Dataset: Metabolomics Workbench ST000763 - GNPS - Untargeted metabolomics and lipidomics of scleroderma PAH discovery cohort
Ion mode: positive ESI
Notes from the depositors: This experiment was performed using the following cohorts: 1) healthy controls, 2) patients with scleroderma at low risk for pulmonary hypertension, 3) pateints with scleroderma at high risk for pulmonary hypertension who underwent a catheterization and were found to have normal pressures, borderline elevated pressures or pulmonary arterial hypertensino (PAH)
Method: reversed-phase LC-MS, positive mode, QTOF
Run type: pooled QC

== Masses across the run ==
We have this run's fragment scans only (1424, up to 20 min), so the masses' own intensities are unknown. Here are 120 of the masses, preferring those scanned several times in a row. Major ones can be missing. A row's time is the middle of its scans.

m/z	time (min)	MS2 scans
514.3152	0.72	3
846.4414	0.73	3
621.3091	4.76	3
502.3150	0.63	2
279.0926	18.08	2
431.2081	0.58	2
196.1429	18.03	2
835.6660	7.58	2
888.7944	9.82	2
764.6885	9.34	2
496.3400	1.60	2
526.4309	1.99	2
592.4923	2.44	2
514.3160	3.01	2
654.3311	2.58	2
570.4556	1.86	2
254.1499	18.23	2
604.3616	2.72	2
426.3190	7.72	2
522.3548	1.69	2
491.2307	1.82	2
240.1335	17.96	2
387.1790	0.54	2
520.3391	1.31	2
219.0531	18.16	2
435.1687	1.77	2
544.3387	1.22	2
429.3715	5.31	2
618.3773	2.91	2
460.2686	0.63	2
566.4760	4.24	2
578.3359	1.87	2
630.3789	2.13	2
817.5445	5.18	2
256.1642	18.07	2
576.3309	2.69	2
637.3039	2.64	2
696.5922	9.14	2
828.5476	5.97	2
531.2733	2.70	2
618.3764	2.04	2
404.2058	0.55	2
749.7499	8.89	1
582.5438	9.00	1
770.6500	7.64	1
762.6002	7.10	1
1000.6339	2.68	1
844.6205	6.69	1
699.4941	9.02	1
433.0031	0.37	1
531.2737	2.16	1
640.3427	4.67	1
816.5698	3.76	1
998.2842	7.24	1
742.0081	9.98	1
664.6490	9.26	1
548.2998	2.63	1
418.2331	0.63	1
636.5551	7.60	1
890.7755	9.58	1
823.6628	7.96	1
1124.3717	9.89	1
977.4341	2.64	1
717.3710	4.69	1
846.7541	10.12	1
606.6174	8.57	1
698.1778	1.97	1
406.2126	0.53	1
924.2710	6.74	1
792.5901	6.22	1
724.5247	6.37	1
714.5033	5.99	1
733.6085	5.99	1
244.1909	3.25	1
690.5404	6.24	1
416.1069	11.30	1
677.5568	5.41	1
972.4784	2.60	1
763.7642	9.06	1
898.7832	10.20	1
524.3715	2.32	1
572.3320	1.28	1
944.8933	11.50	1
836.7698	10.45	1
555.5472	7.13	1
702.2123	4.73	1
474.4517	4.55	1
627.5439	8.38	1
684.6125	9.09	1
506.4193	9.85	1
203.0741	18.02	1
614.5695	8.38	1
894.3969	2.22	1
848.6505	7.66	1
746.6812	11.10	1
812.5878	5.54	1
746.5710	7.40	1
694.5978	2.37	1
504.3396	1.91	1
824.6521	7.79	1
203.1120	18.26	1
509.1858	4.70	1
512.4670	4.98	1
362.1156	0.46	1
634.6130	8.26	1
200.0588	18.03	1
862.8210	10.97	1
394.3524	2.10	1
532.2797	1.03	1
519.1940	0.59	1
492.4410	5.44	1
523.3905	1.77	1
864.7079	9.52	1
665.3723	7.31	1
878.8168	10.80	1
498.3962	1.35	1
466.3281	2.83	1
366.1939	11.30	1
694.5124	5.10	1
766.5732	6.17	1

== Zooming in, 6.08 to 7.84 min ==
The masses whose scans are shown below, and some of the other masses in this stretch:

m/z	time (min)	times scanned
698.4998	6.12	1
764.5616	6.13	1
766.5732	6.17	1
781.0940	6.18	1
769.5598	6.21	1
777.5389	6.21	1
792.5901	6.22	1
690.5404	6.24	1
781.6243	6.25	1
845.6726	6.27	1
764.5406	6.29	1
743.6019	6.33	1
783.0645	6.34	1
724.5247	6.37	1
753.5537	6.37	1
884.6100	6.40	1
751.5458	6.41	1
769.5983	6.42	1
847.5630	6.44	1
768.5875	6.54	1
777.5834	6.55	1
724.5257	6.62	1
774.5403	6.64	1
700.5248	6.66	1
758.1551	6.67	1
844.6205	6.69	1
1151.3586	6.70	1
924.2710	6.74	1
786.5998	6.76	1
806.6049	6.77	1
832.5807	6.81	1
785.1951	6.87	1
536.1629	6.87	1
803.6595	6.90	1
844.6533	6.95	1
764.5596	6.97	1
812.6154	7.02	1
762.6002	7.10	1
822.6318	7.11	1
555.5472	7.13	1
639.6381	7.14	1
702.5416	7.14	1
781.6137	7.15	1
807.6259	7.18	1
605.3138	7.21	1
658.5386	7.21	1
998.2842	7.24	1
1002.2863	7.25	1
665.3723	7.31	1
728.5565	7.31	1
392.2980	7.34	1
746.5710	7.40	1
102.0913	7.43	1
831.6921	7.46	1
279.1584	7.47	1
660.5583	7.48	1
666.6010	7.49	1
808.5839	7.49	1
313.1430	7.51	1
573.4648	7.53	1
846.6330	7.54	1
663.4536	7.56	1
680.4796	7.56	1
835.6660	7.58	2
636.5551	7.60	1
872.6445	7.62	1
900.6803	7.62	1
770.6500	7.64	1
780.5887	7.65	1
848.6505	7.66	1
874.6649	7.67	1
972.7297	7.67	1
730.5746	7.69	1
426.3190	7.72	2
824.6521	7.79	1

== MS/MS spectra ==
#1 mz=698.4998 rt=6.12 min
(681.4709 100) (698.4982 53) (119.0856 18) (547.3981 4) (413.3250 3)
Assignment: Tentative composition C42H68NO7+.
Structure candidates for C42H64O7 [M+NH4]+, most likely first:
CCCCCCCCCCCCCCCCCC(=O)OCC(O)C1OC(c2ccc(C)c(C)c2)OC2COC(c3ccc(C)c(C)c3)OC21 14%
none of these 86%
Peak formulas, by exact mass:
119.0856 = C9H11+
547.3981 = C33H55O6+ loss of C9H13NO
681.4709 = C42H65O7+ loss of NH3
698.4982 = C42H68NO7+ precursor

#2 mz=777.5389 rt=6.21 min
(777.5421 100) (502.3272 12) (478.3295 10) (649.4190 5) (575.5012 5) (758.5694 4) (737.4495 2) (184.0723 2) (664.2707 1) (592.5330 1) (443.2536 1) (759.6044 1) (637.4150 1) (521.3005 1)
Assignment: Tentative composition C40H78N2O10P+. This ion alone may not settle the call.
Peak formulas, by exact mass:
184.0723 = C5H15NO4P+
478.3295 = C24H49NO6P+
521.3005 = C24H46N2O8P+
592.5330 = C37H70NO4+ loss of C3H8NO6P
649.4190 = C32H62N2O9P+ loss of C8H16O
777.5421 = C40H78N2O10P+ precursor

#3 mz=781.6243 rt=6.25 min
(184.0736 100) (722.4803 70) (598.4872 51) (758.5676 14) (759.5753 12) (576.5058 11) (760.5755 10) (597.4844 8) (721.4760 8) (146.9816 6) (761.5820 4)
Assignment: Likely the lipid SM 40:4;O2 (C45H85N2O6P, [M+H]+). A better scan would help confirm this.
Peak formulas, by exact mass:
184.0736 = C5H15NO4P+

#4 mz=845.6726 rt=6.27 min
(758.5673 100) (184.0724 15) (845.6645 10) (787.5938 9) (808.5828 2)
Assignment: Tentative composition C47H94N2O8P+.
Peak formulas, by exact mass:
184.0724 = C5H15NO4P+
758.5673 = C42H81NO8P+ loss of C5H13N
787.5938 = C43H84N2O8P+ loss of C4H10
845.6645 = C47H94N2O8P+ precursor

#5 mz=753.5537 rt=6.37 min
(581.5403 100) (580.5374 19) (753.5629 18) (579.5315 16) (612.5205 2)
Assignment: Tentative composition C40H80O10P+.

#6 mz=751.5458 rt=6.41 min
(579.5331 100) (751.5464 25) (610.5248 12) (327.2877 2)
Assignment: Tentative composition C40H80O10P+.
Peak formulas, by exact mass:
579.5331 = C37H71O4+ loss of C3H9O6P
751.5464 = C40H80O10P+ precursor

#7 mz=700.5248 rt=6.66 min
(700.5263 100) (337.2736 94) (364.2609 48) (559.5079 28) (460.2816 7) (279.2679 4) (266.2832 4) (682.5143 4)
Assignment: A weak lead: PE O-34:3, C39H74NO7P, [M+H]+.
Peak formulas, by exact mass:
279.2679 = C19H35O+
337.2736 = C21H37O3+
364.2609 = C18H39NO4P+
460.2816 = C23H43NO6P+
559.5079 = C37H67O3+ loss of C2H8NO4P
700.5263 = C39H75NO7P+ precursor

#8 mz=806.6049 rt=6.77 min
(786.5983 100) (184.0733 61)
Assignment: Tentative composition C47H85NO7P+.

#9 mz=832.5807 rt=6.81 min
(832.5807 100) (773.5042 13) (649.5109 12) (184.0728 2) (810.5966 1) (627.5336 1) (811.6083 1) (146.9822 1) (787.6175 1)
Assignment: Tentative composition C46H84NNaO8P+.

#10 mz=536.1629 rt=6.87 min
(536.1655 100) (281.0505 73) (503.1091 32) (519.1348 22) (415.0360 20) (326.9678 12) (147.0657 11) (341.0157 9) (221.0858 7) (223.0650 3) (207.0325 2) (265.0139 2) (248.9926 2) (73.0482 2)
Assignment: Likely siloxane background ion.

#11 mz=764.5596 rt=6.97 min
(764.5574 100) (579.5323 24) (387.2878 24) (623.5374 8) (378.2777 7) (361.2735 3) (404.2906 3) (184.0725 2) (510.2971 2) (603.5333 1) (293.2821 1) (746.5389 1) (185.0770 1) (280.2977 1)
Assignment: Ion formula C44H79NO7P+; adduct and structure open. Likely class: Glycerophospholipids.
Peak formulas, by exact mass:
184.0725 = C5H15NO4P+
361.2735 = C23H37O3+
387.2878 = C25H39O3+
404.2906 = C21H43NO4P+
510.2971 = C27H45NO6P+
579.5323 = C37H71O4+ loss of C7H8NO3P
603.5333 = C39H71O4+ loss of C5H8NO3P
764.5574 = C44H79NO7P+ precursor

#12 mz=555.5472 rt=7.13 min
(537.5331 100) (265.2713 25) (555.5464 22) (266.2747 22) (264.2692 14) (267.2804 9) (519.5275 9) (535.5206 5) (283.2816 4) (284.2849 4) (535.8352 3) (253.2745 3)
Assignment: Candidate ion formulas, none certain: C34H71N2O3+ 0.84. Top candidate: [M+H]+ of C34H70N2O3. Under C34H71N2O3+: fragments: 537.5331 C34H69N2O2+, 519.5275 C34H67N2O+, 264.2692 C18H34N+.

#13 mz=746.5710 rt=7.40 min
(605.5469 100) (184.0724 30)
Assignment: Ion formula C41H81NO8P+; adduct and structure open. Likely class: Glycerophospholipids.
Peak formulas, by exact mass:
184.0724 = C5H15NO4P+
605.5469 = C39H73O4+ loss of C2H8NO4P

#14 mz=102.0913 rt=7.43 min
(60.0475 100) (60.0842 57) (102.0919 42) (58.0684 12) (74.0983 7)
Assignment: Tentative composition C5H12NO+.

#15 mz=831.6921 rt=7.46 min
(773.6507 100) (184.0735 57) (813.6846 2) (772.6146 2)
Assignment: A weak lead: SM 42:1;O3, C47H95N2O7P, [M+H]+. A better scan would help confirm this.
Peak formulas, by exact mass:
184.0735 = C5H15NO4P+
773.6507 = C44H90N2O6P+ loss of C3H6O

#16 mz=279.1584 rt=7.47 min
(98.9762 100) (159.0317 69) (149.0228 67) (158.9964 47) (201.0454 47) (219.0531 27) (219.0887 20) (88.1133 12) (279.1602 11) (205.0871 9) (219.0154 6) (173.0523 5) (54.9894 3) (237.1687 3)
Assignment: Tentative composition C16H23O4+. Possibly formed in the source. Much of the strong signal is not assigned to this ion.

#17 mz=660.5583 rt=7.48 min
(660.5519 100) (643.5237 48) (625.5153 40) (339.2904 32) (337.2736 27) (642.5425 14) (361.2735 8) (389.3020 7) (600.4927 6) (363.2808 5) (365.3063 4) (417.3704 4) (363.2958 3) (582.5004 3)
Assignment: Ion formula C41H74NO5+; adduct and structure open.

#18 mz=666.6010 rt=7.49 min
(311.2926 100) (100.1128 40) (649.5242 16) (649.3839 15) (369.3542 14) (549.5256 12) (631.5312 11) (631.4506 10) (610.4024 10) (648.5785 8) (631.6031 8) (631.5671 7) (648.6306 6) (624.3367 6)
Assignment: Tentative composition C41H80NO5+.

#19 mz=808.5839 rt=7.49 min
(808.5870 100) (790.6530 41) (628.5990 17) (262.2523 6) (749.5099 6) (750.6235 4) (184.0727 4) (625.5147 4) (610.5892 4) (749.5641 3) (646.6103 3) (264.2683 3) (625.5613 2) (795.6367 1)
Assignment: Tentative composition C44H84NNaO8P+.

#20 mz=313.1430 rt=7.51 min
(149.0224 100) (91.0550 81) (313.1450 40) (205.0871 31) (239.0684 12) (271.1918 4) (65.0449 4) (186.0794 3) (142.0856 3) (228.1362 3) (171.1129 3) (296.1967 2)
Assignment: Likely Benzyl butyl phthalate, CCCCOC(=O)c1ccccc1C(=O)OCc1ccccc1 or a close isomer (C19H20O4, [M+H]+). Likely class: Benzene and substituted derivatives.
Structure candidates for C19H20O4 [M+H]+, most likely first:
Benzyl butyl phthalate, CCCCOC(=O)c1ccccc1C(=O)OCc1ccccc1 45%
none of these 55%
Peak formulas, by exact mass:
91.0550 = C7H7+
149.0224 = C8H5O3+ loss of C11H16O
205.0871 = C12H13O3+ loss of C7H8O
313.1450 = C19H21O4+ precursor

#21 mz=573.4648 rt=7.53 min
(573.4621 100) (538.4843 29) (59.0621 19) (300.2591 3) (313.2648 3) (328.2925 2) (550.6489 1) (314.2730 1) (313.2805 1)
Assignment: Tentative composition C35H66KO3+. This ion alone may not settle the call.

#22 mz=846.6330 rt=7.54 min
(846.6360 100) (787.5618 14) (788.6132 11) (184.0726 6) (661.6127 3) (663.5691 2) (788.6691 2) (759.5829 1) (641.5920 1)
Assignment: Likely formula C48H90NO7P ([M+Na]+, ion C48H90NNaO7P+). Likely class: Glycerophospholipids.
Peak formulas, by exact mass:
787.5618 = C45H81NaO7P+ loss of C3H9N
846.6360 = C48H90NNaO7P+ precursor

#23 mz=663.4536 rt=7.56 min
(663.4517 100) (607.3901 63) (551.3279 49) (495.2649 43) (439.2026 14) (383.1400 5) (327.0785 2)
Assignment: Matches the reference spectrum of Tris(2,4-di-tert-butylphenyl)phosphate. Formula C42H63O4P, ion [M+H]+, structure c1(C(C)(C)C)ccc(OP(=O)(Oc2ccc(C(C)(C)C)cc2C(C)(C)C)Oc2ccc(C(C)(C)C)cc2C(C)(C)C)c(C(C)(C)C)c1. Belongs to Organic phosphoric acids and derivatives.
Peak formulas, by exact mass:
383.1400 = C22H24O4P+
439.2026 = C26H32O4P+
495.2649 = C30H40O4P+ loss of C12H24
551.3279 = C34H48O4P+ loss of C8H16
607.3901 = C38H56O4P+ loss of C4H8
663.4517 = C42H64O4P+ precursor

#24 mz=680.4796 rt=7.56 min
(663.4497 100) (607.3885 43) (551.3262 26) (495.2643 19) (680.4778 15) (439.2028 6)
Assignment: Elutes with scan 23, and together they fit one molecule, C42H63O4P, as [M+H]+ there and [M+NH4]+ here. So this ion is probably C42H67NO4P+.

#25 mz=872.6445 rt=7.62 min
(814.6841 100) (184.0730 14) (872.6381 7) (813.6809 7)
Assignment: Tentative composition C50H92NNaO7P+. Much of the strong signal is not assigned to this ion.

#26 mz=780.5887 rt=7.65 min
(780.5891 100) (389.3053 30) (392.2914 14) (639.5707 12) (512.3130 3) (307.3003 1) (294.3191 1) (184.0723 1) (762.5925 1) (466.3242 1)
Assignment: A weak lead: PE O-40:5, C45H82NO7P, [M+H]+.
Peak formulas, by exact mass:
389.3053 = C25H41O3+
392.2914 = C20H43NO4P+
512.3130 = C27H47NO6P+
639.5707 = C43H75O3+ loss of C2H8NO4P
780.5891 = C45H83NO7P+ precursor

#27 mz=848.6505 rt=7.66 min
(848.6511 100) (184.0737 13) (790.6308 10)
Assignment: Likely formula C50H90NO7P ([M+H]+, ion C50H91NO7P+). Likely class: Glycerophospholipids. A better scan would help confirm this.
Peak formulas, by exact mass:
184.0737 = C5H15NO4P+
848.6511 = C50H91NO7P+ precursor

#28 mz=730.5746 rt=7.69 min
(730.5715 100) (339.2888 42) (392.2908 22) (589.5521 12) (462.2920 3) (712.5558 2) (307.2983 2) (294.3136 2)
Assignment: A weak lead: PE O-36:2, C41H80NO7P, [M+H]+.
Peak formulas, by exact mass:
307.2983 = C21H39O+
339.2888 = C21H39O3+
392.2908 = C20H43NO4P+
730.5715 = C41H81NO7P+ precursor

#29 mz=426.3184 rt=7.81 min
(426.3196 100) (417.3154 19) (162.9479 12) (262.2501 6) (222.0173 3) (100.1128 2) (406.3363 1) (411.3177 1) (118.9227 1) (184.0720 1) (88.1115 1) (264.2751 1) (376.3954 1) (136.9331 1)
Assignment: Fragments with one fitting formula: 100.1128 C6H14N+, 88.1115 C5H14N+.

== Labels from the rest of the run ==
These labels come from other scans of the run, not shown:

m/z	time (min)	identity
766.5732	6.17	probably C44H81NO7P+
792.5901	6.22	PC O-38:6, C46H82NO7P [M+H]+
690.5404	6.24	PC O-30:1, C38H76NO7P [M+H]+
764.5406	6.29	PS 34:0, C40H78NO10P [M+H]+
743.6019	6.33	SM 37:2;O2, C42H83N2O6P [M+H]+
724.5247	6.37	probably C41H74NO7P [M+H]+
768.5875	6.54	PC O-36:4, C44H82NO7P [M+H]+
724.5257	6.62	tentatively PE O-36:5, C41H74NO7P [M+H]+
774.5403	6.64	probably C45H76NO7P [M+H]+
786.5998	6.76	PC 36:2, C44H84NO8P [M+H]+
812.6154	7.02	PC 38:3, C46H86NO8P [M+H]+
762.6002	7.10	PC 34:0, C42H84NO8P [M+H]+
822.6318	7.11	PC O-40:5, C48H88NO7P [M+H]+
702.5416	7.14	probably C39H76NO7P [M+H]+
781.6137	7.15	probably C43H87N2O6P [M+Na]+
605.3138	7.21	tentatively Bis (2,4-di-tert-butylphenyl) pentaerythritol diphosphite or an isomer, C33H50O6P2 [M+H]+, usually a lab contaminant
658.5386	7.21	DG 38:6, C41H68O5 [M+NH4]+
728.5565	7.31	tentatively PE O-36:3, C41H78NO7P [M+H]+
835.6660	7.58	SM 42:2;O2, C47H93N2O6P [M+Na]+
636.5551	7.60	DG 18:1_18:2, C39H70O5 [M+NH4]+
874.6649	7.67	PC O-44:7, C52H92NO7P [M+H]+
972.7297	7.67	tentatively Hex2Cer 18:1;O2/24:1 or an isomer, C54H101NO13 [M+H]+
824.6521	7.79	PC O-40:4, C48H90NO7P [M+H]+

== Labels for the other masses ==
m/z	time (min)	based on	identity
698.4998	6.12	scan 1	tentatively C42H68NO7+
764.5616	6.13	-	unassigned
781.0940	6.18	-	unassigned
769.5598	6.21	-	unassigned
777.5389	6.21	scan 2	tentatively C40H78N2O10P+
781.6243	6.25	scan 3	likely SM 40:4;O2, C45H85N2O6P [M+H]+
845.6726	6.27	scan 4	tentatively C47H94N2O8P+
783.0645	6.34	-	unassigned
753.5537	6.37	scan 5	perhaps an isotope peak of C40H80O10P+
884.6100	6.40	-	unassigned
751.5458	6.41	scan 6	tentatively C40H80O10P+
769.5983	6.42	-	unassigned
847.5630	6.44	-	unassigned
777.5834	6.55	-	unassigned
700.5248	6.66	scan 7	tentatively PE O-34:3, C39H74NO7P [M+H]+
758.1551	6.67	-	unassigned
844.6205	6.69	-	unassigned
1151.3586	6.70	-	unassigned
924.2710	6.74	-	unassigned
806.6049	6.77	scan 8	tentatively C47H85NO7P+
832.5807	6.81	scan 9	tentatively C46H84NNaO8P+
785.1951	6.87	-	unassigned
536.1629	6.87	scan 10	probably a siloxane background ion
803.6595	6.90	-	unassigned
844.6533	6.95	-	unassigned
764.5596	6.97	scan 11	C44H79NO7P+
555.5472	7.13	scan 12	unassigned
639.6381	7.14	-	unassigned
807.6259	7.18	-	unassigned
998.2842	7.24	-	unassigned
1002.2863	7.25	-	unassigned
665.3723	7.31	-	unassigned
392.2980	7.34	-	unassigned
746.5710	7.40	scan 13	C41H81NO8P+
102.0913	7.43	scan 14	tentatively C5H12NO+
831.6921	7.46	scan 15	tentatively SM 42:1;O3, C47H95N2O7P [M+H]+
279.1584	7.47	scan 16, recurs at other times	tentatively C16H23O4+ (the spectrum may be mixed) (perhaps background, or a peak's tail)
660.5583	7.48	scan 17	probably C41H74NO5+
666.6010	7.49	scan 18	tentatively C41H80NO5+
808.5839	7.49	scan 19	tentatively C44H84NNaO8P+
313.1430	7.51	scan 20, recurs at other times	likely Benzyl butyl phthalate or an isomer, C19H20O4 [M+H]+, usually a lab contaminant (perhaps background, or a peak's tail)
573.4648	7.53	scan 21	tentatively C35H66KO3+
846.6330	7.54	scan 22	probably C48H90NO7P [M+Na]+
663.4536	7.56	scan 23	putatively Tris(2,4-di-tert-butylphenyl)phosphate, C42H63O4P [M+H]+, usually a lab contaminant
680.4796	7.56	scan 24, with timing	probably [M+NH4]+ of the molecule that gives 663.4536 (putatively Tris(2,4-di-tert-butylphenyl)phosphate), usually a lab contaminant
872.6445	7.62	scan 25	tentatively C50H92NNaO7P+ (the spectrum may be mixed)
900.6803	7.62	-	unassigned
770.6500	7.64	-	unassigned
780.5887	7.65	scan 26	tentatively PE O-40:5, C45H82NO7P [M+H]+
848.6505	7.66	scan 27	probably C50H90NO7P [M+H]+
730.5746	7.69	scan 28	tentatively PE O-36:2, C41H80NO7P [M+H]+
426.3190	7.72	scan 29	unassigned

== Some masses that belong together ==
- At 7.56 min, 2 masses probably come from one molecule, putatively Tris(2,4-di-tert-butylphenyl)phosphate (C42H63O4P), usually a lab contaminant: 663.4536 [M+H]+ and 680.4796 [M+NH4]+.